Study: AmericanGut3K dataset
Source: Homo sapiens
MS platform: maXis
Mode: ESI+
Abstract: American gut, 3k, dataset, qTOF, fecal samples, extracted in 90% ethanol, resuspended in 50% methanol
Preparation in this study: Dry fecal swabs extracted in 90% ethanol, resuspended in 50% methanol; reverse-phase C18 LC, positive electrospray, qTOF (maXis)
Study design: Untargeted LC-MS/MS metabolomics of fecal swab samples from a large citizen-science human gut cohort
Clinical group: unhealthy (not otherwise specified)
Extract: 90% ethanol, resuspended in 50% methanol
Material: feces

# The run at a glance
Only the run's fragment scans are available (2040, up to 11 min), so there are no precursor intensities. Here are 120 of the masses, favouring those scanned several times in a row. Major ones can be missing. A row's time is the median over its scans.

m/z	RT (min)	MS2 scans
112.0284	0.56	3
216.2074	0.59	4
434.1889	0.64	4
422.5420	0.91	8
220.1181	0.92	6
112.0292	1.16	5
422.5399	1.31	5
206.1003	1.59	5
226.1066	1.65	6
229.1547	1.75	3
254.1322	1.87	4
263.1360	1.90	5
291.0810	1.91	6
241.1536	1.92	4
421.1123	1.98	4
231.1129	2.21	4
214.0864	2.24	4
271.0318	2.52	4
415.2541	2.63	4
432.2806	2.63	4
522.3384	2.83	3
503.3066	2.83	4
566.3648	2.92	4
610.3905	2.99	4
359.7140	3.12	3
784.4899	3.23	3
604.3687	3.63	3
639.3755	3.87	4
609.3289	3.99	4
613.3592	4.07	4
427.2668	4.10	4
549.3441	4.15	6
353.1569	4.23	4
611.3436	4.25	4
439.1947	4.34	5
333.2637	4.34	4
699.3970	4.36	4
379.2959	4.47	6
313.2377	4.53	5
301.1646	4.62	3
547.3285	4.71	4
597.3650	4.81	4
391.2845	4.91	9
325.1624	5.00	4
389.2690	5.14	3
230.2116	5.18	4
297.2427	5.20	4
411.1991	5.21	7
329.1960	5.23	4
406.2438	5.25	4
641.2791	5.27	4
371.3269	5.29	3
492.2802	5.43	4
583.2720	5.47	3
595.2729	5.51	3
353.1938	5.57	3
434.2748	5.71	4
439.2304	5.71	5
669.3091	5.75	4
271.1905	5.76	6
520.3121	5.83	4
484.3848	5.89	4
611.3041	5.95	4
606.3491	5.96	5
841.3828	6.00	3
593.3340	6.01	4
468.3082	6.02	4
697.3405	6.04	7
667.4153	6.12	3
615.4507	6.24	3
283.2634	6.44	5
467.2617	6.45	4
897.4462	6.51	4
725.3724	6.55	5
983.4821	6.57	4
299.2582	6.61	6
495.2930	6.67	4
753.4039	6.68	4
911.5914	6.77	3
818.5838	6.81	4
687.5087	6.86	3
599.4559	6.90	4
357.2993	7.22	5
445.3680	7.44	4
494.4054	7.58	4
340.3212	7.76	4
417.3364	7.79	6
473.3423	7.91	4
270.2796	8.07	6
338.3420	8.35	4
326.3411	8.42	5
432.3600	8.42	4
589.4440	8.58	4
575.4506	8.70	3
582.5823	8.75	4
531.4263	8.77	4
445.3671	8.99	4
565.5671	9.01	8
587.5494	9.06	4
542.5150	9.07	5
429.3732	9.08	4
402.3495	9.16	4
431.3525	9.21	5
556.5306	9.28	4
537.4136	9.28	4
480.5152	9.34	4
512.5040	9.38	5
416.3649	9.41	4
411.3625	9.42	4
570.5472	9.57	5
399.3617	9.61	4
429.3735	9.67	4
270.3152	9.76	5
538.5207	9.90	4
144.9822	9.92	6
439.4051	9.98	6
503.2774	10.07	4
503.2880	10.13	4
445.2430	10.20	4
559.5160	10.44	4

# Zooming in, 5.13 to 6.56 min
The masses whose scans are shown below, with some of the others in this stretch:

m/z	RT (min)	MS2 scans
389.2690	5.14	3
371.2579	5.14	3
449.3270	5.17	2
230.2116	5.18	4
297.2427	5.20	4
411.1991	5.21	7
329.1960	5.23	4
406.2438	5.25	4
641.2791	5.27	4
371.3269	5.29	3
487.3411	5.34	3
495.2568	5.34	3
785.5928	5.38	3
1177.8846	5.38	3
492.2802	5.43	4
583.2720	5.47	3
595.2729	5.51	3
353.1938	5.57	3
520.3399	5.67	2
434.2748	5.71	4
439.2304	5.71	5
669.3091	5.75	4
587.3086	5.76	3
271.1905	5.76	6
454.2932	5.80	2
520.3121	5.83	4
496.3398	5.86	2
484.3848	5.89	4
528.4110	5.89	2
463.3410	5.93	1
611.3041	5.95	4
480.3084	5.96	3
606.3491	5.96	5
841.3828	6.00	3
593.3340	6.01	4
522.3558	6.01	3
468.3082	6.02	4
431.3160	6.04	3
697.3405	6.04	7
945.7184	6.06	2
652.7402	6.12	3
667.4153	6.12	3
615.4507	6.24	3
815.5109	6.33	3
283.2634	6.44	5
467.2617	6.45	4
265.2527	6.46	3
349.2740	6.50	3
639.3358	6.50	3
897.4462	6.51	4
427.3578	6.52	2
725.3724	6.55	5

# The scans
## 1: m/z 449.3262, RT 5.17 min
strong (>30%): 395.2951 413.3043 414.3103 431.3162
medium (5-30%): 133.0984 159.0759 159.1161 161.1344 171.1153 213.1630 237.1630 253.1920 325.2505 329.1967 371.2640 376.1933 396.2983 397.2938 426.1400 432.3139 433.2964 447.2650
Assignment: Composition C27H45O5+; not identified further. Confidence 0.99. Likely class: Steroids and steroid derivatives.
Fragment ions: m/z 159.1161 C12H15+; m/z 213.1630 C16H21+; m/z 237.1630 C18H21+; m/z 395.2951 C27H39O2+; m/z 413.3043 C27H41O3+; m/z 431.3162 C27H43O4+; m/z 433.2964 C26H41O5+

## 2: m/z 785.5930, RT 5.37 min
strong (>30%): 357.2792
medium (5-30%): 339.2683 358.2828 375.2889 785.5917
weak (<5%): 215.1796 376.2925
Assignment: Composition C48H81O8+; not identified further. Confidence 1.00. Likely class: Steroids and steroid derivatives.
Fragment ions: m/z 339.2683 C24H35O+; m/z 357.2792 C24H37O2+; m/z 375.2889 C24H39O3+; m/z 785.5917 C48H81O8+ (precursor)

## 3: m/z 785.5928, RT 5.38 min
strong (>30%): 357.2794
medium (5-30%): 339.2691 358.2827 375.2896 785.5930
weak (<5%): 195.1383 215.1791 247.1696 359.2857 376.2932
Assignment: Composition C48H81O8+; not identified further. Confidence 1.00. Likely class: Steroids and steroid derivatives.
Fragment ions: m/z 215.1791 C16H23+; m/z 339.2691 C24H35O+; m/z 357.2794 C24H37O2+; m/z 375.2896 C24H39O3+; m/z 785.5930 C48H81O8+ (precursor)

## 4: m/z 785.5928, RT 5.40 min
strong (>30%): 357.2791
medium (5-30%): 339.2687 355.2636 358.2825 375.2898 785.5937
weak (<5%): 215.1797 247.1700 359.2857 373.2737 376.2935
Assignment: Composition C48H81O8+; not identified further. Confidence 1.00. Likely class: Steroids and steroid derivatives.
Fragment ions: m/z 339.2687 C24H35O+; m/z 355.2636 C24H35O2+; m/z 357.2791 C24H37O2+; m/z 373.2737 C24H37O3+; m/z 375.2898 C24H39O3+; m/z 785.5937 C48H81O8+ (precursor)

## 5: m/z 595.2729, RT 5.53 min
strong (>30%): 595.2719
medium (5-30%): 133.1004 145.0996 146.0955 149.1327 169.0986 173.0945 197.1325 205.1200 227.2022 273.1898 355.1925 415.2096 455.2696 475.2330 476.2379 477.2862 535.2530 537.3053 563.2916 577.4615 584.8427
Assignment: Composition C28H44NaO12+; not identified further. Confidence 0.92.
Fragment ions: m/z 133.1004 C10H13+; m/z 149.1327 C11H17+; m/z 173.0945 C10H14NaO+; m/z 197.1325 C15H17+; m/z 205.1200 C11H18NaO2+; m/z 415.2096 C22H32NaO6+; m/z 475.2330 C26H35O8+; m/z 477.2862 C27H41O7+; m/z 595.2719 C28H44NaO12+ (precursor)

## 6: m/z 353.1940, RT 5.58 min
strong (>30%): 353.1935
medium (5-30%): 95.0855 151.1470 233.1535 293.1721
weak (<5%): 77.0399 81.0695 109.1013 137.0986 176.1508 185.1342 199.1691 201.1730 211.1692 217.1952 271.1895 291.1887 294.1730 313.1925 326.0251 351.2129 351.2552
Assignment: Likely formula C17H30O6 ([M+Na]+, ion C17H30NaO6+). Confidence 0.96.
Fragment ions: m/z 81.0695 C6H9+; m/z 95.0855 C7H11+; m/z 109.1013 C8H13+; m/z 199.1691 C12H23O2+; m/z 211.1692 C13H23O2+; m/z 233.1535 C15H21O2+; m/z 293.1721 C15H26NaO4+; m/z 353.1935 C17H30NaO6+ (precursor)
Possible structures for C17H30O6 [M+Na]+ (probability): (3,7-diacetyloxy-2,8-dimethylnonan-5-yl) acetate, CC(=O)OC(CC(OC(C)=O)C(C)C)CC(OC(C)=O)C(C)C 0.11; 2,2-bis(acetyloxymethyl)nonyl acetate, CCCCCCCC(COC(C)=O)(COC(C)=O)COC(C)=O 0.11; something else 0.78

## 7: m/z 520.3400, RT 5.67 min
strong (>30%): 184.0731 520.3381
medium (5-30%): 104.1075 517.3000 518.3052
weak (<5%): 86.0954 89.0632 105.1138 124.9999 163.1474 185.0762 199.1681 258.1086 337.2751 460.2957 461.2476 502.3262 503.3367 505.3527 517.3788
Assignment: Level 3: LPC 18:2 | C26H50NO7P | [M+H]+. The chain is known only by its carbons and double bonds.
Fragment ions: m/z 104.1075 C5H14NO+; m/z 124.9999 C2H6O4P+; m/z 184.0731 C5H15NO4P+; m/z 337.2751 C21H37O3+; m/z 520.3381 C26H51NO7P+ (precursor)

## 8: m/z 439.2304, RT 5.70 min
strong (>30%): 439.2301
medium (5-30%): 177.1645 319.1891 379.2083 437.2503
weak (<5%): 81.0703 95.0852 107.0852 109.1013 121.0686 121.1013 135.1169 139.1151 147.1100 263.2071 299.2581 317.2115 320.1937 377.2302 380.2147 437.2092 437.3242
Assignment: Likely formula C21H36O8 ([M+Na]+, ion C21H36NaO8+). Confidence 0.95. Likely class: Carboxylic acids and derivatives.
Fragment ions: m/z 81.0703 C6H9+; m/z 95.0852 C7H11+; m/z 107.0852 C8H11+; m/z 109.1013 C8H13+; m/z 121.1013 C9H13+; m/z 135.1169 C10H15+; m/z 177.1645 C13H21+; m/z 299.2581 C18H35O3+; m/z 317.2115 C20H29O3+; m/z 319.1891 C17H28NaO4+; m/z 377.2302 C20H34NaO5+; m/z 379.2083 C19H32NaO6+; m/z 439.2301 C21H36NaO8+ (precursor)

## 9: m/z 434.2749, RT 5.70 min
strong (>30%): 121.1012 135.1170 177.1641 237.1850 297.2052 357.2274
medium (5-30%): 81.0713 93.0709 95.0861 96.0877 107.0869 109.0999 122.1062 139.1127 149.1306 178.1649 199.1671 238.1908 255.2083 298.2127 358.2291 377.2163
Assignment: Elutes with scan 8, and the two masses fit one molecule, C21H36O8, as [M+Na]+ there and [M+NH4]+ here. So this ion is probably C21H40NO8+.
Fragment ions: m/z 93.0709 C7H9+; m/z 95.0861 C7H11+; m/z 121.1012 C9H13+; m/z 135.1170 C10H15+; m/z 139.1127 C9H15O+; m/z 177.1641 C13H21+; m/z 237.1850 C15H25O2+; m/z 357.2274 C19H33O6+; m/z 377.2163 C18H33O8+
Possible structures for C21H36O8 [M+NH4]+ (probability): [7-acetyloxy-4,4-bis(3-acetyloxypropyl)heptyl] acetate, CC(=O)OCCCC(CCCOC(C)=O)(CCCOC(C)=O)CCCOC(C)=O 0.07; [(2S,3S,4R)-2,3,4-triacetyloxytridecyl] acetate, CCCCCCCCCC(OC(C)=O)C(OC(C)=O)C(COC(C)=O)OC(C)=O 0.05; something else 0.88

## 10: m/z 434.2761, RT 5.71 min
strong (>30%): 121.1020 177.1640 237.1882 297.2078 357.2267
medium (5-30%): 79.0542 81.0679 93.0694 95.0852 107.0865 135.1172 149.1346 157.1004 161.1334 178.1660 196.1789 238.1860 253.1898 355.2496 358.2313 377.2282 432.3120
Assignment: Comes out with scan 8, and together they fit one molecule, C21H36O8, as [M+Na]+ there and [M+NH4]+ here. The ion is then C21H40NO8+.
Fragment ions: m/z 79.0542 C6H7+; m/z 93.0694 C7H9+; m/z 95.0852 C7H11+; m/z 107.0865 C8H11+; m/z 121.1020 C9H13+; m/z 135.1172 C10H15+; m/z 157.1004 C12H13+; m/z 161.1334 C12H17+; m/z 177.1640 C13H21+; m/z 357.2267 C19H33O6+
Possible structures for C21H36O8 [M+NH4]+ (probability): [7-acetyloxy-4,4-bis(3-acetyloxypropyl)heptyl] acetate, CC(=O)OCCCC(CCCOC(C)=O)(CCCOC(C)=O)CCCOC(C)=O 0.08; [(2S,3S,4R)-2,3,4-triacetyloxytridecyl] acetate, CCCCCCCCCC(OC(C)=O)C(OC(C)=O)C(COC(C)=O)OC(C)=O 0.05; something else 0.87

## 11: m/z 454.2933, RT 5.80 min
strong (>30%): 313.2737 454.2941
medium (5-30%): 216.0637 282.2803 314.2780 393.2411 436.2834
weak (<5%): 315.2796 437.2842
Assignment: Lipid: LPE 16:0 (C21H44NO7P, [M+H]+).
Fragment ions: m/z 216.0637 C5H15NO6P+; m/z 282.2803 C18H36NO+; m/z 313.2737 C19H37O3+; m/z 393.2411 C19H38O6P+; m/z 436.2834 C21H43NO6P+; m/z 454.2941 C21H45NO7P+ (precursor)

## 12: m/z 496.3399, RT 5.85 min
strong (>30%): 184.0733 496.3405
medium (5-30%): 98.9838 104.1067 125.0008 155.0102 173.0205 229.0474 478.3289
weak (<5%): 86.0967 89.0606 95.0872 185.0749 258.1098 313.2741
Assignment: LPC 16:0, C24H50NO7P, [M+H]+; lysophosphatidylcholine by its class-specific fragments.
Fragment ions: m/z 98.9838 H4O4P+; m/z 104.1067 C5H14NO+; m/z 125.0008 C2H6O4P+; m/z 155.0102 C3H8O5P+; m/z 173.0205 C3H10O6P+; m/z 184.0733 C5H15NO4P+; m/z 229.0474 C6H14O7P+; m/z 313.2741 C19H37O3+; m/z 478.3289 C24H49NO6P+; m/z 496.3405 C24H51NO7P+ (precursor)

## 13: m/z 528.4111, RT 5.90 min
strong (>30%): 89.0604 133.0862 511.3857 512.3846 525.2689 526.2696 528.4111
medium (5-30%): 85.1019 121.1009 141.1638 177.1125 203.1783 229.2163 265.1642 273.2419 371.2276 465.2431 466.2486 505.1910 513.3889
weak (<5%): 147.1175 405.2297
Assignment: Likely formula C26H54O9 ([M+NH4]+, ion C26H58NO9+). Confidence 0.98. Likely class: Organooxygen compounds.
Fragment ions: m/z 85.1019 C6H13+; m/z 89.0604 C4H9O2+; m/z 121.1009 C9H13+; m/z 133.0862 C6H13O3+; m/z 141.1638 C10H21+; m/z 147.1175 C11H15+; m/z 177.1125 C8H17O4+; m/z 229.2163 C14H29O2+; m/z 265.1642 C12H25O6+; m/z 273.2419 C16H33O3+; m/z 371.2276 C16H35O9+; m/z 511.3857 C26H55O9+; m/z 528.4111 C26H58NO9+ (precursor)
Possible structures for C26H54O9 [M+NH4]+ (probability): CCCCCCCCCCOCCOCCOCCOCCOCCOCCOCCOCCO 0.45; CC(C)CCCCCCCOCCOCCOCCOCCOCCOCCOCCOCCO 0.05; CCCCCC(CCC)COCCOCCOCCOCCOCCOCCOCCOCCO 0.04; something else 0.46

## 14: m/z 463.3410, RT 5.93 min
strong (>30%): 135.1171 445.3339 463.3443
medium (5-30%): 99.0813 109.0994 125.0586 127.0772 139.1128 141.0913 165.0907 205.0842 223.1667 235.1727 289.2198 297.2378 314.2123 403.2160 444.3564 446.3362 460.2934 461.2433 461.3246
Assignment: Tentative composition C28H47O5+.

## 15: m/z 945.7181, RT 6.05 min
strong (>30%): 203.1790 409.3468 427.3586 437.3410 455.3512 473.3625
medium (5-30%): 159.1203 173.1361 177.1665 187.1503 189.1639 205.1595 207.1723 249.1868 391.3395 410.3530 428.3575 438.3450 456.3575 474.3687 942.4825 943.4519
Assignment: Composition C60H97O8+; not identified further. Confidence 0.97. Likely class: Prenol lipids.
Fragment ions: m/z 189.1639 C14H21+; m/z 203.1790 C15H23+; m/z 205.1595 C14H21O+; m/z 409.3468 C29H45O+; m/z 427.3586 C29H47O2+; m/z 437.3410 C30H45O2+; m/z 455.3512 C30H47O3+; m/z 473.3625 C30H49O4+

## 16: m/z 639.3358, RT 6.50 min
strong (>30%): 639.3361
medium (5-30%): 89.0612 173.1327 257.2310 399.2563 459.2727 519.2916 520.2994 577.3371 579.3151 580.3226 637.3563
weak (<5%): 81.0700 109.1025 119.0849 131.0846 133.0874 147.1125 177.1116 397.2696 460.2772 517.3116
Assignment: Tentative composition C31H52NaO12+. This scan alone may not settle the call. Confidence 0.79.
Fragment ions: m/z 81.0700 C6H9+; m/z 119.0849 C9H11+; m/z 173.1327 C13H17+; m/z 177.1116 C8H17O4+; m/z 459.2727 C25H40NaO6+; m/z 519.2916 C27H44NaO8+; m/z 520.2994 C27H45NaO8+•; m/z 579.3151 C29H48NaO10+; m/z 580.3226 C29H49NaO10+•; m/z 639.3361 C31H52NaO12+ (precursor)

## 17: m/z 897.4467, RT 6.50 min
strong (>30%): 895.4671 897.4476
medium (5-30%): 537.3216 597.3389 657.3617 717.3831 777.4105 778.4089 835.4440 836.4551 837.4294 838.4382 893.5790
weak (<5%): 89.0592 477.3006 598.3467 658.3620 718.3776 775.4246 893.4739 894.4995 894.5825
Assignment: Tentative composition C43H70NaO18+. This scan alone may not settle the call.

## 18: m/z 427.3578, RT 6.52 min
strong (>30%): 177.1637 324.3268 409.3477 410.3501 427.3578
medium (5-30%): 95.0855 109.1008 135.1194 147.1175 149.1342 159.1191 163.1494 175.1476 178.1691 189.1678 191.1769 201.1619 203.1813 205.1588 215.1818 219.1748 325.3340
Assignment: Likely formula C29H46O2 ([M+H]+, ion C29H47O2+).

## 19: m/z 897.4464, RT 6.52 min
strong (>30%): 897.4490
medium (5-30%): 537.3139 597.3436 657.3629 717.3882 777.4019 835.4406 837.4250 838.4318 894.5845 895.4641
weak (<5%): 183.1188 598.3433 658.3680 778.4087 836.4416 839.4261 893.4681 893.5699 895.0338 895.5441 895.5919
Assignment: Tentative composition C43H70NaO18+.

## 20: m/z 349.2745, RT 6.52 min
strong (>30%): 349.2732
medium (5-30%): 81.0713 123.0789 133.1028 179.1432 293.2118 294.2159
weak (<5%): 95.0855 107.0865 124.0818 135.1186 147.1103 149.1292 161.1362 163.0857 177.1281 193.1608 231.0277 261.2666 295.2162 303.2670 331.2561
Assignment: Composition C22H37O3+; not identified further. This scan alone may not settle the call.

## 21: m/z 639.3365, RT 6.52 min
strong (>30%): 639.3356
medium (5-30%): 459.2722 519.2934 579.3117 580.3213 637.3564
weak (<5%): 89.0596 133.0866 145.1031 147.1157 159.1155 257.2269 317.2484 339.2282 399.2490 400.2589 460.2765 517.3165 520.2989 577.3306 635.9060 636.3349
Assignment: Tentative composition C31H52NaO12+. This scan alone may not settle the call.

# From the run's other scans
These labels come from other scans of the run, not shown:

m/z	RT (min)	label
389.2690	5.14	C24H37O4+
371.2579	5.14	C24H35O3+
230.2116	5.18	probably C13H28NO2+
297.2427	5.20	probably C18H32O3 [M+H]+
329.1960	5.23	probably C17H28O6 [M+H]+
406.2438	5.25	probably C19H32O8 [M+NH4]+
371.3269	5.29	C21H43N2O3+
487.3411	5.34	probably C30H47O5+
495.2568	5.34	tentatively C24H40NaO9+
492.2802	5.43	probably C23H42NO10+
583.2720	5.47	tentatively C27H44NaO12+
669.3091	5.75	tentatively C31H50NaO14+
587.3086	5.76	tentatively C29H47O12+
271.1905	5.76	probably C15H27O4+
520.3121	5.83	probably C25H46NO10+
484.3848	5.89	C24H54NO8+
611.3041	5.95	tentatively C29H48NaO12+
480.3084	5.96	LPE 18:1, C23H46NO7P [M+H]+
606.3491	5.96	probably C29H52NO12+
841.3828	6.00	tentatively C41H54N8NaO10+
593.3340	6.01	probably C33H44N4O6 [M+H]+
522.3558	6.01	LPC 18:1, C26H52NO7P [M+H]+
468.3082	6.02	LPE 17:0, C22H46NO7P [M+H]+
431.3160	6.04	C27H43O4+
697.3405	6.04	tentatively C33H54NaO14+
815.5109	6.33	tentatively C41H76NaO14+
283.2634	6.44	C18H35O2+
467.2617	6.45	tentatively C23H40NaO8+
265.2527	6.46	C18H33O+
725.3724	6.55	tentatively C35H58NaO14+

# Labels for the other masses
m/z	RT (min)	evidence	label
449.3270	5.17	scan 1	C27H45O5+
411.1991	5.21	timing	probably [M+Na]+ of the molecule that gives 406.2438 (C19H32O8)
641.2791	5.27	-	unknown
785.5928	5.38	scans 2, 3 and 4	C48H81O8+
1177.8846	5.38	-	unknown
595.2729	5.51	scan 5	C28H44NaO12+
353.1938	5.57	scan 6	probably C17H30O6 [M+Na]+
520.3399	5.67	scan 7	LPC 18:2, C26H50NO7P [M+H]+
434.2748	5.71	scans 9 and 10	probably C21H36O8 [M+NH4]+
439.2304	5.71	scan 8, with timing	probably [M+Na]+ of the molecule that gives 434.2748 (C21H36O8)
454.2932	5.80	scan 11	LPE 16:0, C21H44NO7P [M+H]+
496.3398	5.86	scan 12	LPC 16:0, C24H50NO7P [M+H]+
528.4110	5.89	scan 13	probably C26H54O9 [M+NH4]+
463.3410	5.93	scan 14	tentatively C28H47O5+
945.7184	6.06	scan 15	C60H97O8+
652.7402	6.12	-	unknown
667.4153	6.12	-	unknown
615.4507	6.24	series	probably an ethoxylated polymer, one of a series 44.026 Da apart in neutral mass
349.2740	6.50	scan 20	probably C22H37O3+
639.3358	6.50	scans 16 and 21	tentatively C31H52NaO12+
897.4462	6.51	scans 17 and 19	tentatively C43H70NaO18+
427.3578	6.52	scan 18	probably C29H46O2 [M+H]+

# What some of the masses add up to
- At 5.25 min, 2 masses probably come from one molecule, C19H32O8: 406.2438 [M+NH4]+ and 411.1991 [M+Na]+.
- At 5.71 min, 2 masses probably come from one molecule, C21H36O8: 434.2748 [M+NH4]+ and 439.2304 [M+Na]+.